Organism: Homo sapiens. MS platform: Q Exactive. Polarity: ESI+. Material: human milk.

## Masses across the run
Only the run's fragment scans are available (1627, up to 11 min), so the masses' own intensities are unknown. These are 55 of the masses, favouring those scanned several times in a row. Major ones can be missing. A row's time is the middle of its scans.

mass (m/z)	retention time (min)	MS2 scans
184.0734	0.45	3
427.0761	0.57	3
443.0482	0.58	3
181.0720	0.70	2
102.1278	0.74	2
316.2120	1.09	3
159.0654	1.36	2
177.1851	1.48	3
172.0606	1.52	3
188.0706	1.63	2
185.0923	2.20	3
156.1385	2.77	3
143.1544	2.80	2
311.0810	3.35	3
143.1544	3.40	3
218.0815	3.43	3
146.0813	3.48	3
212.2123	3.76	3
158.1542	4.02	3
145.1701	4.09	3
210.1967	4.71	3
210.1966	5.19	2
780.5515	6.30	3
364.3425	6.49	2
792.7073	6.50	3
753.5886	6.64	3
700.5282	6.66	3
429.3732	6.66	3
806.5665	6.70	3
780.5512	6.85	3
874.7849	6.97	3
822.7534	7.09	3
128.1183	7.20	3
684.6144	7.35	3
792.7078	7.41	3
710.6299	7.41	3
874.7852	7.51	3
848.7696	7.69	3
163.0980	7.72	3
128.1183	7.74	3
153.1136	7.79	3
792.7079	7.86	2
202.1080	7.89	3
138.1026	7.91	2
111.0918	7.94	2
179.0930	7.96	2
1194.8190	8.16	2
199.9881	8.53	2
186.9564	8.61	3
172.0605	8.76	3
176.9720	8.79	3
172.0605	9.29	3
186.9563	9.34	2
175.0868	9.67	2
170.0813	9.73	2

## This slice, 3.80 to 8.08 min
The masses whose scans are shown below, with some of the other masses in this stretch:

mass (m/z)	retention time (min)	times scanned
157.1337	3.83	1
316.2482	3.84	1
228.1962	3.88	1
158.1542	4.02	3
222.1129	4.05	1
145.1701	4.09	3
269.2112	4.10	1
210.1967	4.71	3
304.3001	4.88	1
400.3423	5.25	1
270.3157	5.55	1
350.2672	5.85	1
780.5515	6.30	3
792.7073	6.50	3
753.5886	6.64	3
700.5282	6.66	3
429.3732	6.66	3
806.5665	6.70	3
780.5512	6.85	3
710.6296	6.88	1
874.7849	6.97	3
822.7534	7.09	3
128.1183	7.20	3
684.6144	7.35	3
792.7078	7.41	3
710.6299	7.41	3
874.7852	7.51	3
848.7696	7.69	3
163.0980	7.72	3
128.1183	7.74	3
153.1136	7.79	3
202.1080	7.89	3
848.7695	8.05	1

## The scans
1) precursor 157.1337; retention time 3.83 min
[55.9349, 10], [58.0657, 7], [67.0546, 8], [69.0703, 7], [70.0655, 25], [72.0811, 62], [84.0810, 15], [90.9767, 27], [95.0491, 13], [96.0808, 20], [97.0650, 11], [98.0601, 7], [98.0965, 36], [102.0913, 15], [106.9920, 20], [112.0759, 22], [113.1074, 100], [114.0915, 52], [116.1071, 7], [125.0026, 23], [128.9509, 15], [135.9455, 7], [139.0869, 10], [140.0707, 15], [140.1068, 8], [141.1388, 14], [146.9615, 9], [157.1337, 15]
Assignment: Composition C8H17N2O+; not identified further.
Peaks: m/z 157.1337 precursor; m/z 140.1068 C8H14NO+ (NH3 lost); m/z 116.1071 C6H14NO+ (C2H3N lost); m/z 114.0915 C6H12NO+ (C2H5N lost); m/z 113.1074 C6H13N2+ (C2H4O lost); m/z 112.0759 C6H10NO+ (C2H7N lost); m/z 102.0913 C5H12NO+ (C3H5N lost); m/z 98.0965 C6H12N+ (C2H5NO lost); m/z 98.0601 C5H8NO+ (C3H9N lost); m/z 97.0650 C6H9O+ (C2H8N2 lost); m/z 96.0808 C6H10N+ (C2H7NO lost); m/z 84.0810 C5H10N+ (C3H7NO lost); m/z 72.0811 C4H10N+ (C4H7NO lost); m/z 70.0655 C4H8N+ (C4H9NO lost); m/z 69.0703 C5H9+ (C3H8N2O lost); m/z 67.0546 C5H7+ (C3H10N2O lost); m/z 58.0657 C3H8N+ (C5H9NO lost)

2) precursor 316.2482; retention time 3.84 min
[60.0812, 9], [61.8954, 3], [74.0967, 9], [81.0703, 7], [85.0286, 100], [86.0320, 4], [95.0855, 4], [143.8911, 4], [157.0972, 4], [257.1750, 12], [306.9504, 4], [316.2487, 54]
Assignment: CAR 10:0, C17H33NO4, [M+H]+ (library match).
Peaks: m/z 316.2487 precursor; m/z 257.1750 C14H25O4+ (C3H9N lost); m/z 95.0855 C7H11+; m/z 85.0286 C4H5O2+; m/z 81.0703 C6H9+; m/z 60.0812 C3H10N+

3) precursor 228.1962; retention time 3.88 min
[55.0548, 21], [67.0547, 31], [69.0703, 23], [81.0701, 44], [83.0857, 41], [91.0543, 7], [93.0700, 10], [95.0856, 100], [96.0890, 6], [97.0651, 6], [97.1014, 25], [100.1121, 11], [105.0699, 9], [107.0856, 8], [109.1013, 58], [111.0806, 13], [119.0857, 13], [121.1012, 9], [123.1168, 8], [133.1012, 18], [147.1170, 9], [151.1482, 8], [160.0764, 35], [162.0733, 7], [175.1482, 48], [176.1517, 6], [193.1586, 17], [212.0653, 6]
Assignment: Composition C13H26NO2+; not identified further. Class: Fatty Acyls.
Peaks: m/z 193.1586 C13H21O+ (H2O + NH3 lost); m/z 175.1482 C13H19+ (2 H2O + NH3 lost); m/z 151.1482 C11H19+ (C2H7NO2 lost); m/z 147.1170 C11H15+; m/z 133.1012 C10H13+; m/z 123.1168 C9H15+ (C4H11NO2 lost); m/z 121.1012 C9H13+; m/z 119.0857 C9H11+; m/z 111.0806 C7H11O+ (C6H15NO lost); m/z 109.1013 C8H13+ (C5H13NO2 lost); m/z 107.0856 C8H11+; m/z 105.0699 C8H9+; m/z 100.1121 C6H14N+ (C7H12O2 lost); m/z 97.1014 C7H13+ (C6H13NO2 lost); m/z 97.0651 C6H9O+ (C7H17NO lost); m/z 95.0856 C7H11+ (C6H15NO2 lost); m/z 93.0700 C7H9+; m/z 91.0543 C7H7+; m/z 83.0857 C6H11+ (C7H15NO2 lost); m/z 81.0701 C6H9+ (C7H17NO2 lost); m/z 69.0703 C5H9+ (C8H17NO2 lost); m/z 67.0547 C5H7+ (C8H19NO2 lost); m/z 55.0548 C4H7+ (C9H19NO2 lost)

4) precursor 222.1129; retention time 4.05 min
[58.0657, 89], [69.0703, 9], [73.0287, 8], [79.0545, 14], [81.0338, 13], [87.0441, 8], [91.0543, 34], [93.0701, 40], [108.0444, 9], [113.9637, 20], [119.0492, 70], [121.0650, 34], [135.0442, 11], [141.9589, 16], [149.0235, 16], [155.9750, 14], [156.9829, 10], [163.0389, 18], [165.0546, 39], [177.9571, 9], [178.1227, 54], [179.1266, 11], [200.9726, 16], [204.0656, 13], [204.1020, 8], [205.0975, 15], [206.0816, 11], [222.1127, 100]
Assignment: Composition C12H16NO3+; not identified further.
Peaks: m/z 222.1127 precursor; m/z 206.0816 C11H12NO3+ (CH4 lost); m/z 204.1020 C12H14NO2+ (H2O lost); m/z 178.1227 C11H16NO+ (CO2 lost); m/z 165.0546 C9H9O3+ (C3H7N lost); m/z 163.0389 C9H7O3+ (C3H9N lost); m/z 149.0235 C8H5O3+ (C4H11N lost); m/z 135.0442 C8H7O2+ (C4H9NO lost); m/z 121.0650 C8H9O+ (C4H7NO2 lost); m/z 119.0492 C8H7O+ (C4H9NO2 lost); m/z 108.0444 C6H6NO+ (C6H10O2 lost); m/z 93.0701 C7H9+ (C5H7NO3 lost); m/z 91.0543 C7H7+ (C5H9NO3 lost); m/z 87.0441 C4H7O2+ (C8H9NO lost); m/z 81.0338 C5H5O+ (C7H11NO2 lost); m/z 79.0545 C6H7+ (C6H9NO3 lost); m/z 73.0287 C3H5O2+ (C9H11NO lost); m/z 69.0703 C5H9+ (C7H7NO3 lost); m/z 58.0657 C3H8N+ (C9H8O3 lost)

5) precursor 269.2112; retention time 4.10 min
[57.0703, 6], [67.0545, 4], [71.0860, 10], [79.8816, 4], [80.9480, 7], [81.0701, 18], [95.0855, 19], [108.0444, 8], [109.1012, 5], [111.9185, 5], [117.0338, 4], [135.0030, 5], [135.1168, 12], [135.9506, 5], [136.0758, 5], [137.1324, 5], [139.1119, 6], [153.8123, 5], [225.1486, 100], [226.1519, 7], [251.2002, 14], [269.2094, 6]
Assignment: Ion formula probably C16H29O3+.
Peaks: m/z 269.2094 precursor; m/z 251.2002 C16H27O2+ (H2O lost); m/z 225.1486 C13H21O3+ (C3H8 lost); m/z 139.1119 C9H15O+ (C7H14O2 lost); m/z 137.1324 C10H17+ (C6H12O3 lost); m/z 135.1168 C10H15+ (C6H14O3 lost); m/z 109.1012 C8H13+ (C8H16O3 lost); m/z 95.0855 C7H11+ (C9H18O3 lost); m/z 81.0701 C6H9+ (C10H20O3 lost); m/z 71.0860 C5H11+ (C11H18O3 lost); m/z 67.0545 C5H7+; m/z 57.0703 C4H9+

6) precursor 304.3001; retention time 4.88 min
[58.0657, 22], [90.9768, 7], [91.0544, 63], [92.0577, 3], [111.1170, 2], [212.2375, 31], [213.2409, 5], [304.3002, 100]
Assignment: Composition C21H38N+; not identified further. Class: Benzene and substituted derivatives.
Peaks: m/z 304.3002 precursor; m/z 212.2375 C14H30N+ (C7H8 lost); m/z 91.0544 C7H7+; m/z 58.0657 C3H8N+

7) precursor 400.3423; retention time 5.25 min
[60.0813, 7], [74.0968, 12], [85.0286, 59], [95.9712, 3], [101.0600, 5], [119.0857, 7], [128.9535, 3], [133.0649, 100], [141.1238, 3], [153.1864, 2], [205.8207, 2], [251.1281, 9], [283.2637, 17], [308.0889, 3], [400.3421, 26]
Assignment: Composition C23H46NO4+; not identified further.
Peaks: m/z 400.3421 precursor; m/z 283.2637 C18H35O2+ (C5H11NO2 lost); m/z 133.0649 C9H9O+; m/z 119.0857 C9H11+; m/z 101.0600 C5H9O2+; m/z 85.0286 C4H5O2+; m/z 74.0968 C4H12N+; m/z 60.0813 C3H10N+

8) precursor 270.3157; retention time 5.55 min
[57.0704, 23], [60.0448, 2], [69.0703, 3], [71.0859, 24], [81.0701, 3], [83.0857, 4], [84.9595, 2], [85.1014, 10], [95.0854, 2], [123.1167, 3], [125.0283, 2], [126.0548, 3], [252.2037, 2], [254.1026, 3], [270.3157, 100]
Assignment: Composition C18H40N+; not identified further.
Peaks: m/z 270.3157 precursor; m/z 85.1014 C6H13+ (C12H27N lost); m/z 83.0857 C6H11+; m/z 71.0859 C5H11+ (C13H29N lost); m/z 69.0703 C5H9+; m/z 57.0704 C4H9+

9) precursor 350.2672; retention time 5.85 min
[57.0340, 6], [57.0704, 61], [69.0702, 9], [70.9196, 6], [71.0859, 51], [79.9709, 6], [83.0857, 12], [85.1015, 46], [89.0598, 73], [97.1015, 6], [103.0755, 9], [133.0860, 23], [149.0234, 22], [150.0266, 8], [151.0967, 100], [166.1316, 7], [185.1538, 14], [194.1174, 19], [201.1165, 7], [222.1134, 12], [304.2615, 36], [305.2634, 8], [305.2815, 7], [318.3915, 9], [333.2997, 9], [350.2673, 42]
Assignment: Composition C19H37NNaO3+; not identified further. Another ion of the same compound would help confirm this.
Peaks: m/z 350.2673 precursor; m/z 304.2615 C18H35NNaO+ (CH2O2 lost); m/z 185.1538 C11H21O2+ (C8H16NNaO lost); m/z 103.0755 C5H11O2+; m/z 97.1015 C7H13+; m/z 85.1015 C6H13+; m/z 83.0857 C6H11+; m/z 71.0859 C5H11+; m/z 69.0702 C5H9+; m/z 57.0704 C4H9+; m/z 57.0340 C3H5O+

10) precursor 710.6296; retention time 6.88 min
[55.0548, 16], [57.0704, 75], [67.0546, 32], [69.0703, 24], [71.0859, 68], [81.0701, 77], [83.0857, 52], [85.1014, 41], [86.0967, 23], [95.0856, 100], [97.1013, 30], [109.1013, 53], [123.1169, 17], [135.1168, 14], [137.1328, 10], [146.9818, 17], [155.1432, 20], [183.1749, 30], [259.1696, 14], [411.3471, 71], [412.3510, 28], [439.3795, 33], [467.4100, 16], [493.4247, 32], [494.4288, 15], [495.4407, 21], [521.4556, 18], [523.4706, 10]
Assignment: Composition C43H84NO6+; not identified further. Class: Glycerolipids.
Peaks: m/z 521.4556 C33H61O4+ (C10H23NO2 lost); m/z 495.4407 C31H59O4+; m/z 493.4247 C31H57O4+; m/z 467.4100 C29H55O4+; m/z 439.3795 C27H51O4+; m/z 411.3471 C25H47O4+; m/z 259.1696 C17H23O2+; m/z 183.1749 C12H23O+; m/z 155.1432 C10H19O+; m/z 137.1328 C10H17+; m/z 135.1168 C10H15+; m/z 123.1169 C9H15+; m/z 109.1013 C8H13+; m/z 97.1013 C7H13+; m/z 95.0856 C7H11+; m/z 85.1014 C6H13+; m/z 83.0857 C6H11+; m/z 81.0701 C6H9+; m/z 71.0859 C5H11+; m/z 69.0703 C5H9+; m/z 67.0546 C5H7+; m/z 57.0704 C4H9+; m/z 55.0548 C4H7+

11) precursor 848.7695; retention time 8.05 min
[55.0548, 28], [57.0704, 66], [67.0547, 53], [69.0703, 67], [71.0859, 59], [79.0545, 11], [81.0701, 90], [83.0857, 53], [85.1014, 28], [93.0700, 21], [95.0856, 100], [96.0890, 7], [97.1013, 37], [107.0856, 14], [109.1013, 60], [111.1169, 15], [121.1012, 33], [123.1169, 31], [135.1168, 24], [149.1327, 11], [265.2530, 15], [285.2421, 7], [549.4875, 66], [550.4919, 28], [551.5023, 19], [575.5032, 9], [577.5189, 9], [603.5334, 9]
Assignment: Likely formula C53H98O6 ([M+NH4]+, ion C53H102NO6+).
Peaks: m/z 577.5189 C37H69O4+; m/z 575.5032 C37H67O4+; m/z 549.4875 C35H65O4+; m/z 285.2421 C17H33O3+; m/z 265.2530 C18H33O+; m/z 149.1327 C11H17+; m/z 135.1168 C10H15+; m/z 123.1169 C9H15+; m/z 121.1012 C9H13+; m/z 111.1169 C8H15+; m/z 109.1013 C8H13+; m/z 107.0856 C8H11+; m/z 97.1013 C7H13+; m/z 95.0856 C7H11+; m/z 93.0700 C7H9+; m/z 85.1014 C6H13+; m/z 83.0857 C6H11+; m/z 81.0701 C6H9+; m/z 79.0545 C6H7+; m/z 71.0859 C5H11+; m/z 69.0703 C5H9+; m/z 67.0547 C5H7+; m/z 57.0704 C4H9+; m/z 55.0548 C4H7+

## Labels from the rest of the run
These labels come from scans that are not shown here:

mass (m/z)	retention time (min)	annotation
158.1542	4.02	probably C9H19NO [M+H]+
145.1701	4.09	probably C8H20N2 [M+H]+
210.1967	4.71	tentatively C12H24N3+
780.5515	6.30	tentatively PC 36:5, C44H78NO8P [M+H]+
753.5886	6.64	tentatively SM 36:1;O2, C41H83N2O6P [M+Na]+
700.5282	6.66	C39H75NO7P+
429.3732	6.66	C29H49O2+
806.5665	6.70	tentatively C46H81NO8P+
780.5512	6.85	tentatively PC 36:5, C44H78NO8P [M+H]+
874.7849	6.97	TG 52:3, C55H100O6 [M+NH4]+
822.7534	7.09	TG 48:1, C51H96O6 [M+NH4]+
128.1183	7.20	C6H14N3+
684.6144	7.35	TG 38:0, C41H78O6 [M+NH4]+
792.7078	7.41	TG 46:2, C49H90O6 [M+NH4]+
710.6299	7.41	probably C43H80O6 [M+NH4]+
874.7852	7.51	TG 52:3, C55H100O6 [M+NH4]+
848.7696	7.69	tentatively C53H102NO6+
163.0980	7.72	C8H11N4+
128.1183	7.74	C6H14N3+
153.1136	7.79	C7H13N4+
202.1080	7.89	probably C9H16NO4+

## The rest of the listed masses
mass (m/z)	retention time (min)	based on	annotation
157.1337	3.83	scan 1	C8H17N2O+
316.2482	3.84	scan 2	putatively CAR 10:0, C17H33NO4 [M+H]+
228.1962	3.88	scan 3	C13H26NO2+
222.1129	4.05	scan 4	C12H16NO3+
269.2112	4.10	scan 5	tentatively C16H29O3+
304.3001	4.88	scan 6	C21H38N+
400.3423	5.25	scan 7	C23H46NO4+
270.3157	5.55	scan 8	C18H40N+
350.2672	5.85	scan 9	probably C19H37NNaO3+
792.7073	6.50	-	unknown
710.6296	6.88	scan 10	C43H84NO6+
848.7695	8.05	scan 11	probably C53H98O6 [M+NH4]+